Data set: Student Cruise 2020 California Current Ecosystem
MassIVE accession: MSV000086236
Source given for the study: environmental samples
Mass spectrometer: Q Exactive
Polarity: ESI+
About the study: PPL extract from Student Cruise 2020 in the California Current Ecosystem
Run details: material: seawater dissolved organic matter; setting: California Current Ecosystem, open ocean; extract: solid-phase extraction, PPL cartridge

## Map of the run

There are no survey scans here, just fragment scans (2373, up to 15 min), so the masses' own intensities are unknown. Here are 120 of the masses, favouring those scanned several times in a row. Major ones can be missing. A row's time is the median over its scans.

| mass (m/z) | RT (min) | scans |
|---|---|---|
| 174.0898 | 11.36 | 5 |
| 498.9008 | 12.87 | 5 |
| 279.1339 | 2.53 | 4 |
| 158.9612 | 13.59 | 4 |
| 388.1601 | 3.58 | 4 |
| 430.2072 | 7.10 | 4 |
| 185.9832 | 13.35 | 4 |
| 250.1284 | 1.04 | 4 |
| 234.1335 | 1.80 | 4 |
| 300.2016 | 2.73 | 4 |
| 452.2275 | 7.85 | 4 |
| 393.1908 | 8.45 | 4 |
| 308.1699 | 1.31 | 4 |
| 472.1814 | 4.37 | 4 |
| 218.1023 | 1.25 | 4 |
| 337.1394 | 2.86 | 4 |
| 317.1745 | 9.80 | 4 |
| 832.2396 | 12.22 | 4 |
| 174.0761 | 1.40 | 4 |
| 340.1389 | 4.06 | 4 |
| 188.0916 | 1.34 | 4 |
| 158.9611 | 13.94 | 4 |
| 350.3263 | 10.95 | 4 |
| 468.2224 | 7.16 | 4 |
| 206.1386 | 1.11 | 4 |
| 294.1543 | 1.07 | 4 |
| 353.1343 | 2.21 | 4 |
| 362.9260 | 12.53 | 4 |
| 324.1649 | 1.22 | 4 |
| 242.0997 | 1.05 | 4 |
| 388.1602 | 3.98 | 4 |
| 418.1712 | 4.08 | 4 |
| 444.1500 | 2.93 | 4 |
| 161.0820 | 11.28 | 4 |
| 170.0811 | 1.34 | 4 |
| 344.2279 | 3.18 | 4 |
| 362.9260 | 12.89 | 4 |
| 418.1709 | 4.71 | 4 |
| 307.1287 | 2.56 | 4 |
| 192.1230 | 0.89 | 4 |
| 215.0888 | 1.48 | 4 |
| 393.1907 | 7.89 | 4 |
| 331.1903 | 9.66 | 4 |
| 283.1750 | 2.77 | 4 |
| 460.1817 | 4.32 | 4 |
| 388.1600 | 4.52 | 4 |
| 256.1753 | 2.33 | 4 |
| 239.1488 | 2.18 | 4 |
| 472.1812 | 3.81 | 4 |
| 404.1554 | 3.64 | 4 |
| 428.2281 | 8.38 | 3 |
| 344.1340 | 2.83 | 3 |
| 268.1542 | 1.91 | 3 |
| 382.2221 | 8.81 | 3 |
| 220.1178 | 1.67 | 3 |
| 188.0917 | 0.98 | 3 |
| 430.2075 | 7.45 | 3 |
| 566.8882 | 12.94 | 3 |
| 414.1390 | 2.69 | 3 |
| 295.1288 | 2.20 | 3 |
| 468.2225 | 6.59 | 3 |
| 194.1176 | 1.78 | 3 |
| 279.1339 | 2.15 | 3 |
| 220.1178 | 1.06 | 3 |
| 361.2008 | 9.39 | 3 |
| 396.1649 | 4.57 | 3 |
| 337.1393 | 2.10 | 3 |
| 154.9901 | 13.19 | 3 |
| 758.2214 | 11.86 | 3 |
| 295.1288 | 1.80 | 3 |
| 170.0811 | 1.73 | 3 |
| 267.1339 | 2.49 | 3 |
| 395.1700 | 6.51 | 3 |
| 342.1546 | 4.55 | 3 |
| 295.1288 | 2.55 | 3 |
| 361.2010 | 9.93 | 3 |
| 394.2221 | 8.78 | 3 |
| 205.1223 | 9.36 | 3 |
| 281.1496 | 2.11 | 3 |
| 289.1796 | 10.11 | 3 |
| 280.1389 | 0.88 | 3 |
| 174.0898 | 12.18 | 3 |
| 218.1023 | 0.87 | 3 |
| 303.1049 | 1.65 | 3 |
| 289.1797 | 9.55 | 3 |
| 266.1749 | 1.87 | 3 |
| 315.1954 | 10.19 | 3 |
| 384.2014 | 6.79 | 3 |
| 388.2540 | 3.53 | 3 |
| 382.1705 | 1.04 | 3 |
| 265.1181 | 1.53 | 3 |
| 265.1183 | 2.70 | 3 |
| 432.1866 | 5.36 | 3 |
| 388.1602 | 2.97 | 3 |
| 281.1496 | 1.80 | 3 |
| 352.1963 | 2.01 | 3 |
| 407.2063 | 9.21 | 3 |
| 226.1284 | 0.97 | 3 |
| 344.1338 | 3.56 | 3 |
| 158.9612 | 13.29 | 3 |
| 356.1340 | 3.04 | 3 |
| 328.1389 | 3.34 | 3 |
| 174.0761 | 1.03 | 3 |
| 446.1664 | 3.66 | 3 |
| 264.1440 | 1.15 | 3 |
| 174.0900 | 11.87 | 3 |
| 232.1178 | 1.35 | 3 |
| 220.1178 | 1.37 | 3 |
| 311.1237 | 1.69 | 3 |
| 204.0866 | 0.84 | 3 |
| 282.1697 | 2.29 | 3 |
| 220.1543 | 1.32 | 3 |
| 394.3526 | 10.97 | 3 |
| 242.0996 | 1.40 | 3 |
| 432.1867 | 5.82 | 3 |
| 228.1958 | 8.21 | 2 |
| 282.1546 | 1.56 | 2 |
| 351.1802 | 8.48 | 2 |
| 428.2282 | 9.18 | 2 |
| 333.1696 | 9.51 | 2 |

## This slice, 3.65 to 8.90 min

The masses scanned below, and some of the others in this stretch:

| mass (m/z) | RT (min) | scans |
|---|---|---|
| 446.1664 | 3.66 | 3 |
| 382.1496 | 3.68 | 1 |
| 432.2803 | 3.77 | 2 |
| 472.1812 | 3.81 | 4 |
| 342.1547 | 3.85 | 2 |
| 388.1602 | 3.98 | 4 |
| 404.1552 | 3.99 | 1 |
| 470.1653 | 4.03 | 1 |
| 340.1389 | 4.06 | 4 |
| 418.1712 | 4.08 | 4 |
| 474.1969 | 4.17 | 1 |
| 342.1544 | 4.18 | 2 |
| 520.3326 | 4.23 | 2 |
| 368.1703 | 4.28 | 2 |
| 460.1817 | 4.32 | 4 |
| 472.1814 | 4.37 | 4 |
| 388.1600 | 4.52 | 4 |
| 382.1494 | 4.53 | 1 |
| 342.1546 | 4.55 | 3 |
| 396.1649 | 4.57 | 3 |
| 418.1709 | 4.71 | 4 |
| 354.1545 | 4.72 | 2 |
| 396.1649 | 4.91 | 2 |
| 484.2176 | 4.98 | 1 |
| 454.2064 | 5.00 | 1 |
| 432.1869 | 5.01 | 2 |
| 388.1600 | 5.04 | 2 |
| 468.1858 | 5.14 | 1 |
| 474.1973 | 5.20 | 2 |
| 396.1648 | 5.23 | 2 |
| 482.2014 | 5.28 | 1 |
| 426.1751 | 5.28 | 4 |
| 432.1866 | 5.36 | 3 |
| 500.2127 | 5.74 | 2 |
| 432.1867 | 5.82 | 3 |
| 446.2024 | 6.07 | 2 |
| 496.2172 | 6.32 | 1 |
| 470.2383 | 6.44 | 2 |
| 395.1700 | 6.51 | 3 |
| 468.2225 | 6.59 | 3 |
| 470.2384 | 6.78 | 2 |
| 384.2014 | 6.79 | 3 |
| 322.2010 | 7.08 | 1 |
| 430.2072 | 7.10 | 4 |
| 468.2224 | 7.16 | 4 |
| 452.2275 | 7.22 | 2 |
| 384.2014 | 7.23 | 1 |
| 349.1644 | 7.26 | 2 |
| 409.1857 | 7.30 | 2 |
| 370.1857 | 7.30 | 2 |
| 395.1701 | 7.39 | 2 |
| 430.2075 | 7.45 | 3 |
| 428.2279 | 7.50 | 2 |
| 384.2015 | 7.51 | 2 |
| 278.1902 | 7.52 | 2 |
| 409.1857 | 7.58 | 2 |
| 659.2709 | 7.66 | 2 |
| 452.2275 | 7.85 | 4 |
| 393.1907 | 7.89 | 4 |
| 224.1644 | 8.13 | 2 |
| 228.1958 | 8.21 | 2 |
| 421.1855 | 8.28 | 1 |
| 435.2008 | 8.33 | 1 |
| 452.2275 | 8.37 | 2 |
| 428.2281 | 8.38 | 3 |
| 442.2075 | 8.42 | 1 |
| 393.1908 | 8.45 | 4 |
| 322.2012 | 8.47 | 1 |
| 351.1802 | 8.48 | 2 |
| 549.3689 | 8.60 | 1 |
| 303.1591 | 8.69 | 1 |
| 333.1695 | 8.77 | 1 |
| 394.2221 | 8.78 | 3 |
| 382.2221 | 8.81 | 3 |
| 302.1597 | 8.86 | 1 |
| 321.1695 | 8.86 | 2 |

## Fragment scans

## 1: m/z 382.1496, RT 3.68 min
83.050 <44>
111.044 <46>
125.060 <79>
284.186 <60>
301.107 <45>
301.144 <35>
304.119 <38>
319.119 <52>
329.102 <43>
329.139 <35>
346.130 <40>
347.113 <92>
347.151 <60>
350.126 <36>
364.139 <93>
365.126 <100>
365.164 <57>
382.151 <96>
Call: Composition C18H24NO8+; not identified further.
Fragment ions: m/z 83.050 C5H7O+; m/z 111.044 C6H7O2+; m/z 125.060 C7H9O2+; m/z 304.119 C16H18NO5+ loss of C2H6O3; m/z 319.119 C17H19O6+ loss of CH5NO2; m/z 329.102 C18H17O6+ loss of 2 H2O + NH3; m/z 346.130 C18H20NO6+ loss of 2 H2O; m/z 347.113 C18H19O7+ loss of H2O + NH3; m/z 382.151 precursor

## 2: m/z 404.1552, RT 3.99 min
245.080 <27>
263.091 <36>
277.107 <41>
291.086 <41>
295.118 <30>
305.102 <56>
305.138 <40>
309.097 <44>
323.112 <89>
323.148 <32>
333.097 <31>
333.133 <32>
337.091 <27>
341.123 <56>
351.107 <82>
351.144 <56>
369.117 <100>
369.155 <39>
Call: Ion C17H26NO10+, likely [M+NH4]+ of C17H22O10; structure open.

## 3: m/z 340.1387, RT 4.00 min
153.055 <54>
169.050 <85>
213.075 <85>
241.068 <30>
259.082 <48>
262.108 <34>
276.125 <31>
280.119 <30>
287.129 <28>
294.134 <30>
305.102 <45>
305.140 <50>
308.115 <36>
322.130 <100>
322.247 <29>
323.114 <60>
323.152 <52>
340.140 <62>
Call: Composition C16H22NO7+; not identified further. A better scan would help confirm this.
Fragment ions: m/z 153.055 C8H9O3+ loss of C8H13NO4; m/z 169.050 C8H9O4+ loss of C8H13NO3; m/z 259.082 C11H15O7+ loss of C5H7N; m/z 262.108 C14H16NO4+ loss of C2H6O3; m/z 280.119 C14H18NO5+ loss of C2H4O2; m/z 294.134 C15H20NO5+ loss of CH2O2; m/z 305.102 C16H17O6+ loss of H2O + NH3; m/z 308.115 C15H18NO6+ loss of CH4O; m/z 322.130 C16H20NO6+ loss of H2O; m/z 323.114 C16H19O7+ loss of NH3; m/z 340.140 precursor

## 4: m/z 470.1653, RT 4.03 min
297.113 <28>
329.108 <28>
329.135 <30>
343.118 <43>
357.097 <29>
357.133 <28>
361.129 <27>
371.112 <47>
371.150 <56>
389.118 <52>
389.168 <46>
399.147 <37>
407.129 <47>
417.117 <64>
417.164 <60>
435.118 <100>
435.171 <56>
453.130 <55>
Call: Best ion formula, uncertain: C21H28NO11+.

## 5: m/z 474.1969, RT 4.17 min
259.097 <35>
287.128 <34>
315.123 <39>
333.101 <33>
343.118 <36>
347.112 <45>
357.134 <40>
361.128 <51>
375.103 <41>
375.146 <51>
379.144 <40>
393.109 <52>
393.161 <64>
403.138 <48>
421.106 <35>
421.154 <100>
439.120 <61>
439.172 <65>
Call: Best ion formula, uncertain: C21H32NO11+.

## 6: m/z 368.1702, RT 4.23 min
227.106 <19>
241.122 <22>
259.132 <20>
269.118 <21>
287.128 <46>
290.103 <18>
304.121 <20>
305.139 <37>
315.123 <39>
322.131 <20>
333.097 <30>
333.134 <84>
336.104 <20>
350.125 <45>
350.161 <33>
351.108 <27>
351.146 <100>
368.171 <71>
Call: Composition C18H26NO7+; not identified further.
Fragment ions: m/z 227.106 C15H15O2+; m/z 241.122 C16H17O2+; m/z 269.118 C17H17O3+; m/z 287.128 C17H19O4+; m/z 290.103 C15H16NO5+; m/z 305.139 C17H21O5+ loss of CH5NO2; m/z 315.123 C18H19O5+ loss of 2 H2O + NH3; m/z 333.134 C18H21O6+ loss of H2O + NH3; m/z 350.161 C18H24NO6+ loss of H2O; m/z 368.171 precursor

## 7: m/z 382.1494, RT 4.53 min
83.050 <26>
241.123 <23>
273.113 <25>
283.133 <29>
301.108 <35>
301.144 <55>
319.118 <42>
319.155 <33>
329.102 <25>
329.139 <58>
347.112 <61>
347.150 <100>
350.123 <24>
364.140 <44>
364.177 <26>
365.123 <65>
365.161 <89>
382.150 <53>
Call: Composition C18H24NO8+; not identified further.
Fragment ions: m/z 83.050 C5H7O+; m/z 241.123 C16H17O2+ loss of C2H7NO6; m/z 273.113 C16H17O4+ loss of C2H7NO4; m/z 301.108 C17H17O5+; m/z 319.118 C17H19O6+ loss of CH5NO2; m/z 329.102 C18H17O6+ loss of 2 H2O + NH3; m/z 364.140 C18H22NO7+ loss of H2O; m/z 365.123 C18H21O8+ loss of NH3; m/z 382.150 precursor

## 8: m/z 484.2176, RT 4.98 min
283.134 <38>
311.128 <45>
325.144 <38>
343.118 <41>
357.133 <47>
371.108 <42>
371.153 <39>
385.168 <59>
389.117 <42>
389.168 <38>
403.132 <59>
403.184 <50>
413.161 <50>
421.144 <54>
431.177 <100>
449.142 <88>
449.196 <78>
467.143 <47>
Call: Composition C23H34NO10+; not identified further. Some main peaks are unassigned, so the spectrum may be mixed.

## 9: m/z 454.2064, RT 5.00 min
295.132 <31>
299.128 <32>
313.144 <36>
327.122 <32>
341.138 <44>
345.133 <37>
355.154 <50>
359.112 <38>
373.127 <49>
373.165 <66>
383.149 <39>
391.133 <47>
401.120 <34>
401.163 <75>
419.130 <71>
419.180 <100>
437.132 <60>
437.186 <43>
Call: Composition C22H32NO9+; not identified further.

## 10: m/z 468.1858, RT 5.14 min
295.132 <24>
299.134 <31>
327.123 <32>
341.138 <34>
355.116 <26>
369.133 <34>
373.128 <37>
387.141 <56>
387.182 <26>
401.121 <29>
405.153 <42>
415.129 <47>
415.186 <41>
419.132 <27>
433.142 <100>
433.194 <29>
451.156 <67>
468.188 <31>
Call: Composition C22H30NO10+; not identified further.

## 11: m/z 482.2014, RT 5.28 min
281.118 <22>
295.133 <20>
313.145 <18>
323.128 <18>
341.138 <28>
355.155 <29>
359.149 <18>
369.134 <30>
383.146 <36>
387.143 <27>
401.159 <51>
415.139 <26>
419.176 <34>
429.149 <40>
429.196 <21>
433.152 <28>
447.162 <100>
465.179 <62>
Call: Ion C23H32NO10+, likely [M+NH4]+ of C23H28O10; structure open.
Fragment ions: m/z 313.145 C19H21O4+ loss of C4H11NO6; m/z 323.128 C20H19O4+; m/z 341.138 C20H21O5+; m/z 355.155 C21H23O5+; m/z 369.134 C21H21O6+; m/z 401.159 C22H25O7+; m/z 415.139 C22H23O8+; m/z 433.152 C22H25O9+

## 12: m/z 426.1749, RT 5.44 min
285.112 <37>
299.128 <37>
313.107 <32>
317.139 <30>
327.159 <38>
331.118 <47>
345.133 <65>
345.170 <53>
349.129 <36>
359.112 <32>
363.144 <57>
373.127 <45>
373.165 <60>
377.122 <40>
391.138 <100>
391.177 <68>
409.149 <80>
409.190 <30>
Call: Ion C20H28NO9+, likely [M+NH4]+ of C20H24O9; structure open.
Fragment ions: m/z 285.112 C17H17O4+; m/z 299.128 C18H19O4+; m/z 313.107 C18H17O5+; m/z 317.139 C18H21O5+ loss of C2H7NO4; m/z 331.118 C18H19O6+; m/z 345.133 C19H21O6+; m/z 349.129 C18H21O7+ loss of C2H7NO2; m/z 359.112 C19H19O7+; m/z 363.144 C19H23O7+ loss of CH5NO2

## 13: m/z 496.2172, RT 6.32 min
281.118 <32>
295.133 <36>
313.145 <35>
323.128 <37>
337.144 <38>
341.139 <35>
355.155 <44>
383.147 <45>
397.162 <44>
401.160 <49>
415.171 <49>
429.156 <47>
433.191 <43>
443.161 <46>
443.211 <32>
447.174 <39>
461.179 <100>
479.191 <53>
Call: Composition C24H34NO10+; not identified further.
Fragment ions: m/z 313.145 C19H21O4+ loss of C5H13NO6; m/z 337.144 C21H21O4+; m/z 355.155 C21H23O5+; m/z 401.160 C22H25O7+; m/z 429.156 C23H25O8+; m/z 479.191 C24H31O10+ loss of NH3

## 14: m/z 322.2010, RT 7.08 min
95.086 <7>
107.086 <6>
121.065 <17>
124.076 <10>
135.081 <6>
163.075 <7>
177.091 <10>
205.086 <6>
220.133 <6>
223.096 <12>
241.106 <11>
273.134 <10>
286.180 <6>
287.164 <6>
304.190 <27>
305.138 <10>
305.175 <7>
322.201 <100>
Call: Composition C18H28NO4+; not identified further.
Fragment ions: m/z 95.086 C7H11+; m/z 107.086 C8H11+; m/z 121.065 C8H9O+; m/z 124.076 C7H10NO+ loss of C11H18O3; m/z 135.081 C9H11O+ loss of C9H17NO3; m/z 163.075 C10H11O2+ loss of C8H17NO2; m/z 177.091 C11H13O2+ loss of C7H15NO2; m/z 205.086 C12H13O3+ loss of C6H15NO; m/z 220.133 C13H18NO2+ loss of C5H10O2; m/z 223.096 C12H15O4+ loss of C6H13N; m/z 286.180 C18H24NO2+ loss of 2 H2O; m/z 305.175 C18H25O4+ loss of NH3; m/z 322.201 precursor

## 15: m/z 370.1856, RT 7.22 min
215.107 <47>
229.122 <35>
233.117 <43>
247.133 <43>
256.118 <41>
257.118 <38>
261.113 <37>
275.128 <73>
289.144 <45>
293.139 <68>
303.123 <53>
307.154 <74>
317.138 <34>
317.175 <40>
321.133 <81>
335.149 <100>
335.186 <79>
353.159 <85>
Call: Composition C18H28NO7+; not identified further.
Fragment ions: m/z 229.122 C15H17O2+; m/z 233.117 C14H17O3+ loss of C4H11NO4; m/z 247.133 C15H19O3+ loss of C3H9NO4; m/z 257.118 C16H17O3+; m/z 261.113 C15H17O4+; m/z 275.128 C16H19O4+; m/z 289.144 C17H21O4+; m/z 293.139 C16H21O5+ loss of C2H7NO2; m/z 303.123 C17H19O5+; m/z 307.154 C17H23O5+ loss of CH5NO2; m/z 317.138 C18H21O5+ loss of 2 H2O + NH3; m/z 321.133 C17H21O6+

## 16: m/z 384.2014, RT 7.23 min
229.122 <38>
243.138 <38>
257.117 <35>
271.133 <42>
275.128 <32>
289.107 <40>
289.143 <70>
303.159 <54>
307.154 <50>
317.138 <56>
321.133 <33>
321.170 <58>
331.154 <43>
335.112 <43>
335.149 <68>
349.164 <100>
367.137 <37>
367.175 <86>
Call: Ion C19H30NO7+, likely [M+NH4]+ of C19H26O7; structure open.
Fragment ions: m/z 243.138 C16H19O2+; m/z 257.117 C16H17O3+; m/z 271.133 C17H19O3+; m/z 275.128 C16H19O4+; m/z 289.107 C16H17O5+; m/z 289.143 C17H21O4+; m/z 303.159 C18H23O4+; m/z 307.154 C17H23O5+ loss of C2H7NO2; m/z 317.138 C18H21O5+; m/z 321.170 C18H25O5+ loss of CH5NO2; m/z 335.149 C18H23O6+

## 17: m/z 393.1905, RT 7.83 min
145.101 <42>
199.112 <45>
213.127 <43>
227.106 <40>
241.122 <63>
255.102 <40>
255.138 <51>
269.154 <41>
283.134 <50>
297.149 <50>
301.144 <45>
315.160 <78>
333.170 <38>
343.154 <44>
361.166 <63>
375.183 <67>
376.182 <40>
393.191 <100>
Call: Ion C21H29O7+, likely [M+H]+ of C21H28O7; structure open.
Fragment ions: m/z 145.101 C11H13+; m/z 199.112 C14H15O+ loss of C7H14O6; m/z 213.127 C15H17O+ loss of C6H12O6; m/z 227.106 C15H15O2+ loss of C6H14O5; m/z 241.122 C16H17O2+ loss of C5H12O5; m/z 255.138 C17H19O2+ loss of C4H10O5; m/z 269.154 C18H21O2+ loss of C3H8O5; m/z 283.134 C18H19O3+; m/z 297.149 C19H21O3+; m/z 301.144 C18H21O4+ loss of C3H8O3; m/z 315.160 C19H23O4+ loss of C2H6O3; m/z 333.170 C19H25O5+ loss of C2H4O2; m/z 343.154 C20H23O5+; m/z 361.166 C20H25O6+ loss of CH4O; m/z 393.191 precursor

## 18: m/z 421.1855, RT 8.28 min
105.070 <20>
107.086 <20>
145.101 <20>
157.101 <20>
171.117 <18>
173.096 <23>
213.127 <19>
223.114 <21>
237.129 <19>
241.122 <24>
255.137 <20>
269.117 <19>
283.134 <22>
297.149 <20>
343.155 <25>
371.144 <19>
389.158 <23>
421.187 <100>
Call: Ion C22H29O8+, likely [M+H]+ of C22H28O8; structure open.
Ranked candidates for C22H28O8 [M+H]+: COC1=C(OC)C(=O)C2(C)C(C1)CC1OC(=O)CC3C(CO)=C(OC)C(=O)C2C13C: 8%; COC(=O)C(CC=O)C1(C)CCC2C(=O)OC(c3ccoc3)CC2(C)C1C(=O)OC: 6%; other: 86%
Fragment ions: m/z 105.070 C8H9+; m/z 107.086 C8H11+; m/z 145.101 C11H13+; m/z 157.101 C12H13+; m/z 171.117 C13H15+; m/z 173.096 C12H13O+; m/z 213.127 C15H17O+; m/z 237.129 C17H17O+ loss of C5H12O7; m/z 241.122 C16H17O2+ loss of C6H12O6; m/z 269.117 C17H17O3+ loss of C5H12O5; m/z 283.134 C18H19O3+ loss of C4H10O5; m/z 297.149 C19H21O3+ loss of C3H8O5; m/z 343.155 C20H23O5+ loss of C2H6O3; m/z 421.187 precursor

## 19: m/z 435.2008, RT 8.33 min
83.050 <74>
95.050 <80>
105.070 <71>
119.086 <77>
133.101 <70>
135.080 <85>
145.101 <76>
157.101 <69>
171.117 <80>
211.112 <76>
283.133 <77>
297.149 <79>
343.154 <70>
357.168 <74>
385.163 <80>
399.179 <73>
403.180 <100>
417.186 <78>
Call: Best ion formula, uncertain: C23H31O8+.
Fragment ions: m/z 83.050 C5H7O+; m/z 95.050 C6H7O+; m/z 105.070 C8H9+; m/z 119.086 C9H11+; m/z 133.101 C10H13+; m/z 135.080 C9H11O+; m/z 145.101 C11H13+; m/z 157.101 C12H13+; m/z 171.117 C13H15+; m/z 211.112 C15H15O+; m/z 297.149 C19H21O3+ loss of C4H10O5; m/z 343.154 C20H23O5+ loss of C3H8O3

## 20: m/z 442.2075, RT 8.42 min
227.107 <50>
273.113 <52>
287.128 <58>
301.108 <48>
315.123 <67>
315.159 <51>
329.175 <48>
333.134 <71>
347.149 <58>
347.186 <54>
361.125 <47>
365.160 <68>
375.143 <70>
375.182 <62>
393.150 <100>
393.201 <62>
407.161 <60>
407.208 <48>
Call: Ion C21H32NO9+, likely [M+NH4]+ of C21H28O9; structure open.
Fragment ions: m/z 227.107 C15H15O2+; m/z 315.123 C18H19O5+; m/z 315.159 C19H23O4+; m/z 329.175 C20H25O4+; m/z 333.134 C18H21O6+; m/z 347.149 C19H23O6+; m/z 347.186 C20H27O5+ loss of CH5NO4; m/z 365.160 C19H25O7+ loss of C2H7NO2

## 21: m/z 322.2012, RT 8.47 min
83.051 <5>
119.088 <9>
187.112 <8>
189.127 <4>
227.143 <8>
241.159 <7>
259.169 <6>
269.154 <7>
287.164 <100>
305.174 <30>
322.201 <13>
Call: Ion C18H28NO4+, likely [M+NH4]+ of C18H24O4; structure open.

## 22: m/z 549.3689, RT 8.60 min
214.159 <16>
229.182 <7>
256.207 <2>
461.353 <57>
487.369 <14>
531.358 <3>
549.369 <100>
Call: Ranked ion formulas (unconfirmed): C34H49N2O4+ 0.82. If C34H49N2O4+: assigned product ions: 487.369 C33H47N2O+, 461.353 C31H45N2O+, 256.207 C18H26N+, 214.159 C15H20N+.

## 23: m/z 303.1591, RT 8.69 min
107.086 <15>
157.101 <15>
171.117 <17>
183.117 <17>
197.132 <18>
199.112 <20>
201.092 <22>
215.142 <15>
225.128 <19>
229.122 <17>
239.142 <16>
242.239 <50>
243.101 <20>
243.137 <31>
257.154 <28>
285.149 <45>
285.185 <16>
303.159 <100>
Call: Composition C18H23O4+; not identified further.
Fragment ions: m/z 107.086 C8H11+ loss of C10H12O4; m/z 157.101 C12H13+ loss of C6H10O4; m/z 171.117 C13H15+ loss of C5H8O4; m/z 183.117 C14H15+ loss of C4H8O4; m/z 197.132 C15H17+ loss of C3H6O4; m/z 199.112 C14H15O+ loss of C4H8O3; m/z 201.092 C13H13O2+ loss of C5H10O2; m/z 225.128 C16H17O+ loss of C2H6O3; m/z 257.154 C17H21O2+ loss of CH2O2; m/z 285.149 C18H21O3+ loss of H2O; m/z 303.159 precursor

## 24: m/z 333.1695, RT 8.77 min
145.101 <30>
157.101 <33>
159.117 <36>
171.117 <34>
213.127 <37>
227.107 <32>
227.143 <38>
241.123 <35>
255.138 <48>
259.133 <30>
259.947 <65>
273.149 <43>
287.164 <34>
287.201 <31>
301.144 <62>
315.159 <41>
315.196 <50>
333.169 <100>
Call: Composition C19H25O5+; not identified further.
Fragment ions: m/z 145.101 C11H13+ loss of C8H12O5; m/z 157.101 C12H13+ loss of C7H12O5; m/z 159.117 C12H15+ loss of C7H10O5; m/z 171.117 C13H15+ loss of C6H10O5; m/z 213.127 C15H17O+ loss of C4H8O4; m/z 227.107 C15H15O2+ loss of C4H10O3; m/z 227.143 C16H19O+ loss of C3H6O4; m/z 241.123 C16H17O2+ loss of C3H8O3; m/z 255.138 C17H19O2+ loss of C2H6O3; m/z 259.133 C16H19O3+ loss of C3H6O2; m/z 273.149 C17H21O3+ loss of C2H4O2; m/z 287.164 C18H23O3+ loss of CH2O2; m/z 301.144 C18H21O4+ loss of CH4O; m/z 315.159 C19H23O4+ loss of H2O; m/z 333.169 precursor

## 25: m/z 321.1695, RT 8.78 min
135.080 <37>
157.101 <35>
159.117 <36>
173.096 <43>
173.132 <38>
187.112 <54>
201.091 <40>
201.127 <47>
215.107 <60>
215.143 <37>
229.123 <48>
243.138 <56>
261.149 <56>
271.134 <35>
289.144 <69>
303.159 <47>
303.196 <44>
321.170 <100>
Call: Ion C18H25O5+, likely [M+H]+ of C18H24O5; structure open.
Fragment ions: m/z 135.080 C9H11O+ loss of C9H14O4; m/z 157.101 C12H13+ loss of C6H12O5; m/z 159.117 C12H15+ loss of C6H10O5; m/z 173.096 C12H13O+ loss of C6H12O4; m/z 173.132 C13H17+ loss of C5H8O5; m/z 187.112 C13H15O+ loss of C5H10O4; m/z 201.091 C13H13O2+ loss of C5H12O3; m/z 201.127 C14H17O+ loss of C4H8O4; m/z 215.107 C14H15O2+ loss of C4H10O3; m/z 215.143 C15H19O+ loss of C3H6O4; m/z 229.123 C15H17O2+ loss of C3H8O3; m/z 261.149 C16H21O3+ loss of C2H4O2; m/z 271.134 C17H19O3+; m/z 289.144 C17H21O4+ loss of CH4O; m/z 321.170 precursor

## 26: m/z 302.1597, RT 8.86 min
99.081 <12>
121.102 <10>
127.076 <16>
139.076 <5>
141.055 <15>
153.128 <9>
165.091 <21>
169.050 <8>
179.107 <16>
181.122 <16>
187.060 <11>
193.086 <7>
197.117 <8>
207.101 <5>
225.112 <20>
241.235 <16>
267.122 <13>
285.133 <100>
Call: Ion C14H24NO6+, likely [M+NH4]+ of C14H20O6; structure open.

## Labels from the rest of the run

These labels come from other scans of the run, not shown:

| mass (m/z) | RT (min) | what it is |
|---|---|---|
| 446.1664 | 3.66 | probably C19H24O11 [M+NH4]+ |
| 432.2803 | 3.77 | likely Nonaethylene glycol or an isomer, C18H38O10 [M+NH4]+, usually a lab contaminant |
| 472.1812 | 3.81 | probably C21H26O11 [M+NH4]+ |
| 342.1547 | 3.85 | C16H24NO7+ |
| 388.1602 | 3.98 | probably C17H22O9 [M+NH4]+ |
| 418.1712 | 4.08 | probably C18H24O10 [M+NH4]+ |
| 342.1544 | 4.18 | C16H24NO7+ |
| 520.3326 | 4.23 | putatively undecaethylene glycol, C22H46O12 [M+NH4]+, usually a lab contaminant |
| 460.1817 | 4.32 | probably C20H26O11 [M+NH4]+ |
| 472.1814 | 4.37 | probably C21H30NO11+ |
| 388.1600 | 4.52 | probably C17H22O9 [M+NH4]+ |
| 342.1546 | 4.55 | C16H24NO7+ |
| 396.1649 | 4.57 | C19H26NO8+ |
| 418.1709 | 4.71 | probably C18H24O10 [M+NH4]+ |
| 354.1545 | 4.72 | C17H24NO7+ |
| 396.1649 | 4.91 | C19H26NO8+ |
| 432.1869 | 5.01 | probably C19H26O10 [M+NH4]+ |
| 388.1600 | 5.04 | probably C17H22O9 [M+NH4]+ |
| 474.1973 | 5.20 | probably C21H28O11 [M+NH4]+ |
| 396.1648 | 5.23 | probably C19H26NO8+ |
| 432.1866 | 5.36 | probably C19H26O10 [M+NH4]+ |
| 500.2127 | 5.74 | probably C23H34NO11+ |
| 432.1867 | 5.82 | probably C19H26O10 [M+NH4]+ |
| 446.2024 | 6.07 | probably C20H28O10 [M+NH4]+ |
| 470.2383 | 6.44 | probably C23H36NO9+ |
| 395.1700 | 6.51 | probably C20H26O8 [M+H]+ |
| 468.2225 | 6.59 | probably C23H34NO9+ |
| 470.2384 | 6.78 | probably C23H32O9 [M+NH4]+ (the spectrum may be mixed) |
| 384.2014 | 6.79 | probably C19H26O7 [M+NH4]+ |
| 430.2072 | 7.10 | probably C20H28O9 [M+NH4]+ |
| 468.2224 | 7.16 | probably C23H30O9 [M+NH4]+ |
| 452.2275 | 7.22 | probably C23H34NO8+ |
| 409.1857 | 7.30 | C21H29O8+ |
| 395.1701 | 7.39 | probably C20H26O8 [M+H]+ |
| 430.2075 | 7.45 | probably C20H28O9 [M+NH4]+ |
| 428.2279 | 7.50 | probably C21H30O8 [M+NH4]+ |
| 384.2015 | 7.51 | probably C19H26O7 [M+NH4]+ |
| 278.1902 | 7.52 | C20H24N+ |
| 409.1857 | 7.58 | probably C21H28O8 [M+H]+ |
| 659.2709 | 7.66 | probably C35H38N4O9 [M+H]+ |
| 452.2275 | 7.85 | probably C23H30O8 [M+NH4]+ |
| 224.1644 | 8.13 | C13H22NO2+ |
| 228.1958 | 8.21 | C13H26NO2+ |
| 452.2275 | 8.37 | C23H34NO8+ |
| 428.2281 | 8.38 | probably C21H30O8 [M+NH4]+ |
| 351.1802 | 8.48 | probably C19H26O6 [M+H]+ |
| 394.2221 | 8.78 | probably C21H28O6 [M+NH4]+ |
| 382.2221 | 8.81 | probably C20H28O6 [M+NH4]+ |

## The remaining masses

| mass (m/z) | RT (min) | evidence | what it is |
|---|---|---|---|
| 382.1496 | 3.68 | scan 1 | C18H24NO8+ |
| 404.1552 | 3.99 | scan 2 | probably C17H22O10 [M+NH4]+ |
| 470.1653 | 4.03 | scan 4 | tentatively C21H28NO11+ |
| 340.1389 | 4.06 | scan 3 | probably C16H22NO7+ |
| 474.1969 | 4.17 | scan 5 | tentatively C21H32NO11+ |
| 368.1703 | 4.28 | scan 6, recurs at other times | C18H26NO7+ (perhaps background, or a peak's tail) |
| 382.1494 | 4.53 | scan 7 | C18H24NO8+ |
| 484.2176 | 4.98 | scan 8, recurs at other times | probably C23H34NO10+ (the spectrum may be mixed) (perhaps background, or a peak's tail) |
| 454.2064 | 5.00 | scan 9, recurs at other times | probably C22H32NO9+ (perhaps background, or a peak's tail) |
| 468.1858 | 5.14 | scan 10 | probably C22H30NO10+ |
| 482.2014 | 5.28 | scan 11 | probably C23H28O10 [M+NH4]+ |
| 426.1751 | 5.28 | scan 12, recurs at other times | probably C20H24O9 [M+NH4]+ (perhaps background, or a peak's tail) |
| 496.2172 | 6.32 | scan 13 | C24H34NO10+ |
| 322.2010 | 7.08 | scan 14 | C18H28NO4+ |
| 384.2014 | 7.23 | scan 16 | probably C19H26O7 [M+NH4]+ |
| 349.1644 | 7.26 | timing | probably [M+H-H2O]+ of the molecule that gives 384.2014 (C19H26O7) |
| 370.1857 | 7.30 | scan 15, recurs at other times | C18H28NO7+ (perhaps background, or a peak's tail) |
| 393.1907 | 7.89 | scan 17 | probably C21H28O7 [M+H]+ |
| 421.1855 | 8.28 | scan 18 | probably C22H28O8 [M+H]+ |
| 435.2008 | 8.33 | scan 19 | tentatively C23H31O8+ |
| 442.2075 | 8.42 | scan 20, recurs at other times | probably C21H28O9 [M+NH4]+ (perhaps background, or a peak's tail) |
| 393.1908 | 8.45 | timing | probably [M+H-H2O]+ of the molecule that gives 428.2281 (C21H30O8) |
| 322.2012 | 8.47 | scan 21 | probably C18H24O4 [M+NH4]+ |
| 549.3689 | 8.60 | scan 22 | unknown |
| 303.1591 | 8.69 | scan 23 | C18H23O4+ |
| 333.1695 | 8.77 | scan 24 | C19H25O5+ |
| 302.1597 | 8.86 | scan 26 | probably C14H20O6 [M+NH4]+ |
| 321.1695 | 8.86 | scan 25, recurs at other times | probably C18H24O5 [M+H]+ (perhaps background, or a peak's tail) |

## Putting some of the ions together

- At 7.23 min, 2 masses probably come from one molecule, C19H26O7: 384.2014 [M+NH4]+ and 349.1644 [M+H-H2O]+.
- At 8.38 min, 2 masses probably come from one molecule, C21H30O8: 428.2281 [M+NH4]+ and 393.1908 [M+H-H2O]+.